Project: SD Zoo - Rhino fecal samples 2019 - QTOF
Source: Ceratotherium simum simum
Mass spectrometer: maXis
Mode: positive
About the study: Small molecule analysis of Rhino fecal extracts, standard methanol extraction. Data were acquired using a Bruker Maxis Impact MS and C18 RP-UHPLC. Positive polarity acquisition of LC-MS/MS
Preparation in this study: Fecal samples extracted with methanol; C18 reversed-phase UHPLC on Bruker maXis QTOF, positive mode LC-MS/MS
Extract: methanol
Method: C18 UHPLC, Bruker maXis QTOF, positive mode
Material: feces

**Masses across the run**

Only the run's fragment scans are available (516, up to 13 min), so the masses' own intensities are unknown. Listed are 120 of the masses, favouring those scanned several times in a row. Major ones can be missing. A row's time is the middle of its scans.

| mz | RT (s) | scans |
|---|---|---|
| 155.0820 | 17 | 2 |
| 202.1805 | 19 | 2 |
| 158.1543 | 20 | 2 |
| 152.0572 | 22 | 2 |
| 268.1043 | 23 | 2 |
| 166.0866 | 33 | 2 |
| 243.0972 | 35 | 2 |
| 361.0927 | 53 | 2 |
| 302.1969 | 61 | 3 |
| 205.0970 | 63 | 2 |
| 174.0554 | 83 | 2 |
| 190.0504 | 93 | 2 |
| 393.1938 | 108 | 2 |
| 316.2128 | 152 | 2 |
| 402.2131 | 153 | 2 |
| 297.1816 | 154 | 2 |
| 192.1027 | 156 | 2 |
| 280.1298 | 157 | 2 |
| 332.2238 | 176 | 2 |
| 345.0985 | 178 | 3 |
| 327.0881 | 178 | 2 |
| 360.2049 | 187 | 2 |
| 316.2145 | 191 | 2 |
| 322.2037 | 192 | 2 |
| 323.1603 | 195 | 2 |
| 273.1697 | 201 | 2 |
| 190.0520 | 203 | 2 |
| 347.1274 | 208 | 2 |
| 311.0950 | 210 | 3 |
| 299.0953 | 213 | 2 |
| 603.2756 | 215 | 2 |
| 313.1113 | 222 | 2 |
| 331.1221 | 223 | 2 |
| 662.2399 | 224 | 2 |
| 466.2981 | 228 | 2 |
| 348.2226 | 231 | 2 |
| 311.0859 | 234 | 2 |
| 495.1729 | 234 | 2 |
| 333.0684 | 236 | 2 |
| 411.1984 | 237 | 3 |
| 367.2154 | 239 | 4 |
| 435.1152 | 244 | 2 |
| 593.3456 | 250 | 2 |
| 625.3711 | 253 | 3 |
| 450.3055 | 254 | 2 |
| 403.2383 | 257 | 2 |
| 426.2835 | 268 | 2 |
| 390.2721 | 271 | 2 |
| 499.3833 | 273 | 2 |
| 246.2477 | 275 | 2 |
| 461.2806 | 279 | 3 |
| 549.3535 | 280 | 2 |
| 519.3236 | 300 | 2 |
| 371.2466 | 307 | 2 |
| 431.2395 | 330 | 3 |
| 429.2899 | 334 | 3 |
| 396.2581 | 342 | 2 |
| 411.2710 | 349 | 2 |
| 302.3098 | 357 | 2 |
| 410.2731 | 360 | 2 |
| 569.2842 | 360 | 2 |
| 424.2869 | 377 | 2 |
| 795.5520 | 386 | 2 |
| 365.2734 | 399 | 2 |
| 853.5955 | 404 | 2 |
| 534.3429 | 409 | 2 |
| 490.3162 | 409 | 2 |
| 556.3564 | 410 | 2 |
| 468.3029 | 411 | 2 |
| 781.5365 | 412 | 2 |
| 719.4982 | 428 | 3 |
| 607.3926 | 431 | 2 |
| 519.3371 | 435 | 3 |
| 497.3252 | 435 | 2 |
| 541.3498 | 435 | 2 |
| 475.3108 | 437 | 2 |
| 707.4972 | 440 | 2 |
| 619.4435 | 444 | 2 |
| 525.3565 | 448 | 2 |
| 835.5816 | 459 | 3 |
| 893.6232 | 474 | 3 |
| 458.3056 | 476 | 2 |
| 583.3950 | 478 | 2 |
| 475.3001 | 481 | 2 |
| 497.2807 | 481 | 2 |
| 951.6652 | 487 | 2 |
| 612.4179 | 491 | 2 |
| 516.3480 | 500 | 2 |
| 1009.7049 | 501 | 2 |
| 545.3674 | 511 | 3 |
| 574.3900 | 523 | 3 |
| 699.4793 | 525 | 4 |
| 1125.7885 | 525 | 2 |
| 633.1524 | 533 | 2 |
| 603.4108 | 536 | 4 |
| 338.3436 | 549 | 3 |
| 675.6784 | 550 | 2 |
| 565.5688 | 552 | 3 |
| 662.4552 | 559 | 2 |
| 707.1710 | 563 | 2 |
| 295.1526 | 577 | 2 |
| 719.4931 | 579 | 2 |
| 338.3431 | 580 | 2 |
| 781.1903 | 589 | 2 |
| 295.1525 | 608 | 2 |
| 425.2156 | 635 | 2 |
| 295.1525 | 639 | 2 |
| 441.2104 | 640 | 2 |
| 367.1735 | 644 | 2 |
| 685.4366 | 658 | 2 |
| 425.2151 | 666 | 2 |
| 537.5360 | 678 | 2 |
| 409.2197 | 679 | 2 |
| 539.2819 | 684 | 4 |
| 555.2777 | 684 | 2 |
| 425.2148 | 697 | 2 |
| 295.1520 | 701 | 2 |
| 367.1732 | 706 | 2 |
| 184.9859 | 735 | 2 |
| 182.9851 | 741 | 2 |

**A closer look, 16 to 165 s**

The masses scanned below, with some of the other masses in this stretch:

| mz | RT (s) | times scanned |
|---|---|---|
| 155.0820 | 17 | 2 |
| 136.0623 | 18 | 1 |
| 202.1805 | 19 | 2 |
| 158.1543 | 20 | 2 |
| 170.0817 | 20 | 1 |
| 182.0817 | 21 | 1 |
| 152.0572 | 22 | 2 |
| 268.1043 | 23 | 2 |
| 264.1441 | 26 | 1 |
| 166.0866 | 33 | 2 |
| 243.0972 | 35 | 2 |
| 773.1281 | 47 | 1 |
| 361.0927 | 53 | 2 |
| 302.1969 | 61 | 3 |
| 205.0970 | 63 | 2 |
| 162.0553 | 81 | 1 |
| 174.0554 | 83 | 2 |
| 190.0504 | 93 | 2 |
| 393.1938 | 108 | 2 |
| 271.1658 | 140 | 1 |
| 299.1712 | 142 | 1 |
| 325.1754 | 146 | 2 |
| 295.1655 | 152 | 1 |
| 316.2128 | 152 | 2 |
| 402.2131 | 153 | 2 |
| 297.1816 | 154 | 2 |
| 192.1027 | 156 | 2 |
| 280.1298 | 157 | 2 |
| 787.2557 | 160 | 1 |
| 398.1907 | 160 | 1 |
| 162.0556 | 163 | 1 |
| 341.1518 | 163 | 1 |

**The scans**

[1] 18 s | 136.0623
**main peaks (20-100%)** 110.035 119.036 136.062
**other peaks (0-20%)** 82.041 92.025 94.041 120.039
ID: Ion formula C5H6N5+; adduct and structure open. Class: Imidazopyrimidines.
Fragment ions:
  136.062: precursor
  119.036: C5H3N4+ loss of NH3
  94.041: C4H4N3+ loss of CH2N2
  92.025: C4H2N3+ loss of CH4N2
  82.041: C3H4N3+ loss of C2H2N2

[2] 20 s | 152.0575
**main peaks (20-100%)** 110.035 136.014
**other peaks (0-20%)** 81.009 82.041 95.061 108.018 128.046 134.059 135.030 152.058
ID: Ion formula C5H6N5O+; adduct and structure open. Class: Imidazopyrimidines.
Fragment ions:
  152.058: precursor
  135.030: C5H3N4O+ loss of NH3
  110.035: C4H4N3O+ loss of CH2N2
  82.041: C3H4N3+ loss of C2H2N2O
  81.009: C3HN2O+ loss of C2H5N3

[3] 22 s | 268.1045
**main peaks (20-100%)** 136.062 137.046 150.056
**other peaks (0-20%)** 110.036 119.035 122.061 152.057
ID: Tentatively Adenosine, Nc1ncnc2c1ncn2C1OC(CO)C(O)C1O (C10H13N5O4, [M+H]+). Class: Purine nucleosides.
Structure candidates for C10H13N5O4 [M+H]+, most likely first:
  Adenosine, Nc1ncnc2c1ncn2C1OC(CO)C(O)C1O (65%)
  2'-Deoxyguanosine, N=c1nc(O)c2ncn(C3CC(O)C(CO)O3)c2[nH]1 (3%)
  other (32%)
Fragment ions:
  152.057: C5H6N5O+
  150.056: C8H8NO2+
  137.046: C5H5N4O+
  136.062: C5H6N5+
  122.061: C7H8NO+
  110.036: C4H4N3O+

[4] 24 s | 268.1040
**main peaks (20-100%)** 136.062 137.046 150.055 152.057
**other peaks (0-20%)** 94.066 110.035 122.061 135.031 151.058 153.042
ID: C10H14N5O4+; most likely C10H13N5O4 as [M+H]+. No structure assigned. Class: Purine nucleosides.
Fragment ions:
  153.042: C5H5N4O2+
  152.057: C5H6N5O+
  150.055: C8H8NO2+
  137.046: C5H5N4O+
  136.062: C5H6N5+
  135.031: C5H3N4O+
  122.061: C7H8NO+
  110.035: C4H4N3O+
  94.066: C6H8N+

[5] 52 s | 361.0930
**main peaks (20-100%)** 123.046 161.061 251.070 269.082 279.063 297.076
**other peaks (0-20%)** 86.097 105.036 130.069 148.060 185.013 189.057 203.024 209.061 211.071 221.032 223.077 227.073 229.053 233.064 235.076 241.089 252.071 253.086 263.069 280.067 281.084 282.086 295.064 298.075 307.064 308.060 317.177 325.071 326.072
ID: Precursor loses 2 H2O to 325.071, CH2O2 + H2O to 297.076. By mass alone: 86.097 C5H12N+.

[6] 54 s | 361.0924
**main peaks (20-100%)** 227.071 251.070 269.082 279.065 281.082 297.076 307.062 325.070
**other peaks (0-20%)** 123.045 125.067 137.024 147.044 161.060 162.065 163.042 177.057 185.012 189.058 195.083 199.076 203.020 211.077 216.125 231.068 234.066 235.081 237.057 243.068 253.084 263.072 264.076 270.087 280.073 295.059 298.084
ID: C18H17O8+; most likely C18H16O8 as [M+H]+. No structure assigned.
Fragment ions:
  325.070: C18H13O6+ loss of 2 H2O
  307.062: C18H11O5+ loss of 3 H2O
  297.076: C17H13O5+ loss of CH2O2 + H2O
  295.059: C17H11O5+
  281.082: C17H13O4+ loss of CH4O4
  279.065: C17H11O4+
  269.082: C16H13O4+ loss of C2H4O4
  263.072: C17H11O3+
  251.070: C16H11O3+
  243.068: C14H11O4+
  237.057: C15H9O3+
  227.071: C14H11O3+
  211.077: C14H11O2+
  203.020: C7H7O7+
  199.076: C13H11O2+
  195.083: C14H11O+
  177.057: C10H9O3+
  161.060: C10H9O2+
  147.044: C9H7O2+
  137.024: C7H5O3+
  123.045: C7H7O2+

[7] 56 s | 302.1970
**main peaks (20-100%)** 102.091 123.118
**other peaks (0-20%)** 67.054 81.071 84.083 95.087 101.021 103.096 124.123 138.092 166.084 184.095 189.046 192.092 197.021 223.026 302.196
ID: Tentatively CC1(C)CC(OC(=O)CCC(=O)O)CC(C)(C)N1CCO (C15H27NO5, [M+H]+).
Structure candidates for C15H27NO5 [M+H]+, most likely first:
  CC1(C)CC(OC(=O)CCC(=O)O)CC(C)(C)N1CCO (63%)
  CC1(C)CC(O)CC(C)(C)N1CCOC(=O)CCC(=O)O (5%)
  CCON1C(C)(C)CC(OC(=O)CCC(=O)O)CC1(C)C (4%)
  CC(O)N1C(C)(C)CC(OC(=O)CCC(=O)O)CC1(C)C (3%)
  other (25%)
Fragment ions:
  302.196: precursor
  138.092: C8H12NO+
  123.118: C9H15+
  102.091: C5H12NO+
  95.087: C7H11+
  81.071: C6H9+
  67.054: C5H7+

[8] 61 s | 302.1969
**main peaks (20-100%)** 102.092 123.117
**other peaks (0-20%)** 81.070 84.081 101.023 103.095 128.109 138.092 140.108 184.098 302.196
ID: Tentatively CC1(C)CC(OC(=O)CCC(=O)O)CC(C)(C)N1CCO (C15H27NO5, [M+H]+).
Structure candidates for C15H27NO5 [M+H]+, most likely first:
  CC1(C)CC(OC(=O)CCC(=O)O)CC(C)(C)N1CCO (64%)
  CC1(C)CC(O)CC(C)(C)N1CCOC(=O)CCC(=O)O (5%)
  CCON1C(C)(C)CC(OC(=O)CCC(=O)O)CC1(C)C (4%)
  CC(O)N1C(C)(C)CC(OC(=O)CCC(=O)O)CC1(C)C (3%)
  other (24%)
Fragment ions:
  302.196: precursor
  184.098: C9H14NO3+
  140.108: C8H14NO+
  138.092: C8H12NO+
  128.109: C7H14NO+
  123.117: C9H15+
  102.092: C5H12NO+
  101.023: C4H5O3+
  84.081: C5H10N+
  81.070: C6H9+

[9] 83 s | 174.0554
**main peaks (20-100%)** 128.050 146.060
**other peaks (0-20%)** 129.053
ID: Ion formula C10H8NO2+; adduct and structure open. Class: Indoles and derivatives.
Fragment ions:
  146.060: C9H8NO+ loss of CO
  128.050: C9H6N+ loss of CH2O2

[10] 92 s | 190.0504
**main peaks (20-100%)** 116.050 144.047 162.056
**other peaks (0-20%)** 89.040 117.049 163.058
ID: [M+H]+ of C10H7NO3; a weak lead is Kynurenic acid, O=C(O)c1cc(=O)c2ccccc2[nH]1 or something close to it. Class: Quinolines and derivatives.
Structure candidates for C10H7NO3 [M+H]+, most likely first:
  Kynurenic acid, O=C(O)c1cc(=O)c2ccccc2[nH]1 (40%)
  8-hydroxy-2-quinolinecarboxylic acid, O=C(O)c1ccc2cccc(O)c2n1 (5%)
  other (55%)
Fragment ions:
  162.056: C9H8NO2+ loss of CO
  116.050: C8H6N+ loss of C2H2O3
  89.040: C7H5+

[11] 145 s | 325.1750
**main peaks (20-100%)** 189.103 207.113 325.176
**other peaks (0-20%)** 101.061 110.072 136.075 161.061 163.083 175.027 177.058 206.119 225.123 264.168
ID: Tentative formulas, best first: C16H25N2O5+ 0.15. By mass alone: 101.061 C5H9O2+.

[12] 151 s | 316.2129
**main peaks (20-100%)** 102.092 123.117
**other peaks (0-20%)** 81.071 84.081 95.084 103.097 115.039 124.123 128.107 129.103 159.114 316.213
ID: C16H30NO5+; most likely C16H29NO5 as [M+H]+. No structure assigned. Class: Fatty Acyls.
Structure candidates for C16H29NO5 [M+H]+, most likely first:
  COC(=O)CCC(=O)OCCN1C(C)(C)CC(O)CC1(C)C (11%)
  CC1(C)CC(OC(=O)CCCC(=O)O)CC(C)(C)N1CCO (in silico) (3%)
  COC(=O)CCC(=O)OC1CC(C)(C)N(CCO)C(C)(C)C1 (in silico) (3%)
  other (83%)
Fragment ions:
  316.213: precursor
  128.107: C7H14NO+
  123.117: C9H15+
  115.039: C5H7O3+
  102.092: C5H12NO+
  84.081: C5H10N+
  81.071: C6H9+

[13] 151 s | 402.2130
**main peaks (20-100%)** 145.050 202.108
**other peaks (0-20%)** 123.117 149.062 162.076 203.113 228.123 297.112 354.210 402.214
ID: C19H32NO8+; most likely C19H31NO8 as [M+H]+. No structure assigned. Class: Carboxylic acids and derivatives.
Structure candidates for C19H31NO8 [M+H]+, most likely first:
  CC1(C)CC(OC(=O)CCC(=O)O)CC(C)(C)N1CCOC(=O)CCC(=O)O (in silico) (22%)
  other (78%)
Fragment ions:
  402.214: precursor
  228.123: C11H18NO4+
  202.108: C9H16NO4+
  162.076: C6H12NO4+
  145.050: C6H9O4+
  123.117: C9H15+

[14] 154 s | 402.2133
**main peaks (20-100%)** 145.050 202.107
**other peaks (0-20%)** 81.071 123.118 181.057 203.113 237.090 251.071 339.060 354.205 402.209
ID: C19H32NO8+; most likely C19H31NO8 as [M+H]+. No structure assigned. Class: Carboxylic acids and derivatives.
Structure candidates for C19H31NO8 [M+H]+, most likely first:
  CC1(C)CC(OC(=O)CCC(=O)O)CC(C)(C)N1CCOC(=O)CCC(=O)O (in silico) (22%)
  other (78%)
Fragment ions:
  202.107: C9H16NO4+
  145.050: C6H9O4+
  123.118: C9H15+
  81.071: C6H9+

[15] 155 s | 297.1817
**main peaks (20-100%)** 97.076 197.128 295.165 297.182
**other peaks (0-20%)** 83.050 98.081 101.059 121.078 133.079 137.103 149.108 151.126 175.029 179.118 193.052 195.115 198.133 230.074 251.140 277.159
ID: Ion formula probably C15H25N2O4+.
Fragment ions:
  297.182: precursor
  251.140: C13H19N2O3+ loss of C2H6O
  197.128: C10H17N2O2+
  179.118: C10H15N2O+
  149.108: C9H13N2+
  121.078: C7H9N2+
  101.059: C5H9O2+
  97.076: C5H9N2+
  83.050: C5H7O+

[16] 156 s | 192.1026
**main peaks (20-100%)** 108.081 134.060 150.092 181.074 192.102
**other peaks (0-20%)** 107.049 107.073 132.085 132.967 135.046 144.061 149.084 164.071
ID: Ion formula C11H14NO2+; adduct and structure open. Class: Pyridines and derivatives.
Fragment ions:
  192.102: precursor
  164.071: C9H10NO2+ loss of C2H4
  150.092: C9H12NO+ loss of C2H2O
  134.060: C8H8NO+ loss of C3H6O
  108.081: C7H10N+ loss of C4H4O2
  107.049: C7H7O+ loss of C4H7NO

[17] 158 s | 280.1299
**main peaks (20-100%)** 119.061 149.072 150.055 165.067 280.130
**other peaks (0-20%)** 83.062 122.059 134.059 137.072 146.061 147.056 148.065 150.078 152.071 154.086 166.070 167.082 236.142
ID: Ion formula C13H18N3O4+; adduct and structure open.
Structure candidates for C13H17N3O4 [M+H]+, most likely first:
  Cc1ncc(CO)c(C=NN2CCCC2C(=O)O)c1O (in silico) (12%)
  other (88%)
Fragment ions:
  280.130: precursor
  167.082: C8H11N2O2+
  165.067: C8H9N2O2+
  154.086: C8H12NO2+
  152.071: C8H10NO2+
  150.055: C8H8NO2+
  149.072: C8H9N2O+
  147.056: C8H7N2O+
  146.061: C9H8NO+
  137.072: C7H9N2O+
  119.061: C7H7N2+

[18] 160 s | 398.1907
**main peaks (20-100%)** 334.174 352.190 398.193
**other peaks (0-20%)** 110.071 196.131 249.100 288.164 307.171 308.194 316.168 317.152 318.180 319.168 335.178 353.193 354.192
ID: Ion formula probably C18H28N3O7+.
Fragment ions:
  398.193: precursor
  352.190: C17H26N3O5+ loss of CH2O2
  319.168: C17H23N2O4+ loss of CH5NO3
  317.152: C17H21N2O4+
  316.168: C17H22N3O3+
  196.131: C6H18N3O4+
  110.071: C5H8N3+

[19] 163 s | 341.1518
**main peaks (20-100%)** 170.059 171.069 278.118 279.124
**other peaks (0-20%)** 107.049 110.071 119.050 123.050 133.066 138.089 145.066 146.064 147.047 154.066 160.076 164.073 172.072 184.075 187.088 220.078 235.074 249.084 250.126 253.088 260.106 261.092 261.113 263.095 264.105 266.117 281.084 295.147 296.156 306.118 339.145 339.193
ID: Ion formula probably C19H21N2O4+.
Fragment ions:
  295.147: C18H19N2O2+ loss of CH2O2
  281.084: C17H13O4+ loss of C2H8N2
  278.118: C18H16NO2+ loss of CH5NO2
  266.117: C17H16NO2+ loss of C2H5NO2
  264.105: C17H14NO2+ loss of C2H7NO2
  261.113: C15H17O4+ loss of C4H4N2
  261.092: C18H13O2+
  260.106: C18H14NO+
  253.088: C16H13O3+ loss of C3H8N2O
  250.126: C17H16NO+ loss of C2H5NO3
  235.074: C11H11N2O4+
  220.078: C15H10NO+
  187.088: C11H11N2O+
  170.059: C11H8NO+
  160.076: C10H10NO+
  154.066: C11H8N+
  145.066: C10H9O+
  133.066: C9H9O+
  119.050: C8H7O+
  107.049: C7H7O+

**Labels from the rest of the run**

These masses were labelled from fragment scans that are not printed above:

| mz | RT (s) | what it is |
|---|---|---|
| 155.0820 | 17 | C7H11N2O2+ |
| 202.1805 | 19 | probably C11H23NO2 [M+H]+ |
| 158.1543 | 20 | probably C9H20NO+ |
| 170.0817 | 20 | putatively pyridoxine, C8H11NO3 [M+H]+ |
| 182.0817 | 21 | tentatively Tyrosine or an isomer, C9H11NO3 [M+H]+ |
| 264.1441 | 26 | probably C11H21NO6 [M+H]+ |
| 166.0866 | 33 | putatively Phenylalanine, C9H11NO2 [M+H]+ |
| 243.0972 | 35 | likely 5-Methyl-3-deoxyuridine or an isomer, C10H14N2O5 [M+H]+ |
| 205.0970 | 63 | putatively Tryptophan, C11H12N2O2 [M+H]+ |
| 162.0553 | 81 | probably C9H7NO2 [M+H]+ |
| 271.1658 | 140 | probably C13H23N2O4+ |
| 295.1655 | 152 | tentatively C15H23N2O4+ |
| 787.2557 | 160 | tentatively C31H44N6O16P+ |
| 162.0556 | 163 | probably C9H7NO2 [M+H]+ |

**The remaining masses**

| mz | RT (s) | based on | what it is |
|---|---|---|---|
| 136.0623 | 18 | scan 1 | C5H6N5+ |
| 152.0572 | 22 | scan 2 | C5H6N5O+ |
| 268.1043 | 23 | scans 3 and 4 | tentatively Adenosine, C10H13N5O4 [M+H]+ |
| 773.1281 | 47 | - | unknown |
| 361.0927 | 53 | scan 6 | probably C18H16O8 [M+H]+ |
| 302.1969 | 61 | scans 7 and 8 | tentatively CC1(C)CC(OC(=O)CCC(=O)O)CC(C)(C)N1CCO, C15H27NO5 [M+H]+, usually a lab contaminant |
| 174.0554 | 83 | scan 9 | C10H8NO2+ |
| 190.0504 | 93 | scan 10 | tentatively Kynurenic acid or an isomer, C10H7NO3 [M+H]+ |
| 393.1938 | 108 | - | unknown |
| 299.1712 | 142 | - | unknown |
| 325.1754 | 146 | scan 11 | unknown |
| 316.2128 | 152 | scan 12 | probably C16H29NO5 [M+H]+ |
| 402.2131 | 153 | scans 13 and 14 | probably C19H31NO8 [M+H]+ |
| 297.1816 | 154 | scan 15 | tentatively C15H25N2O4+ |
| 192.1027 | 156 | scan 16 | C11H14NO2+ |
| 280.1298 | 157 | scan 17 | C13H18N3O4+ |
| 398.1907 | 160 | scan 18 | tentatively C18H28N3O7+ |
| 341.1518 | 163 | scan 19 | tentatively C19H21N2O4+ |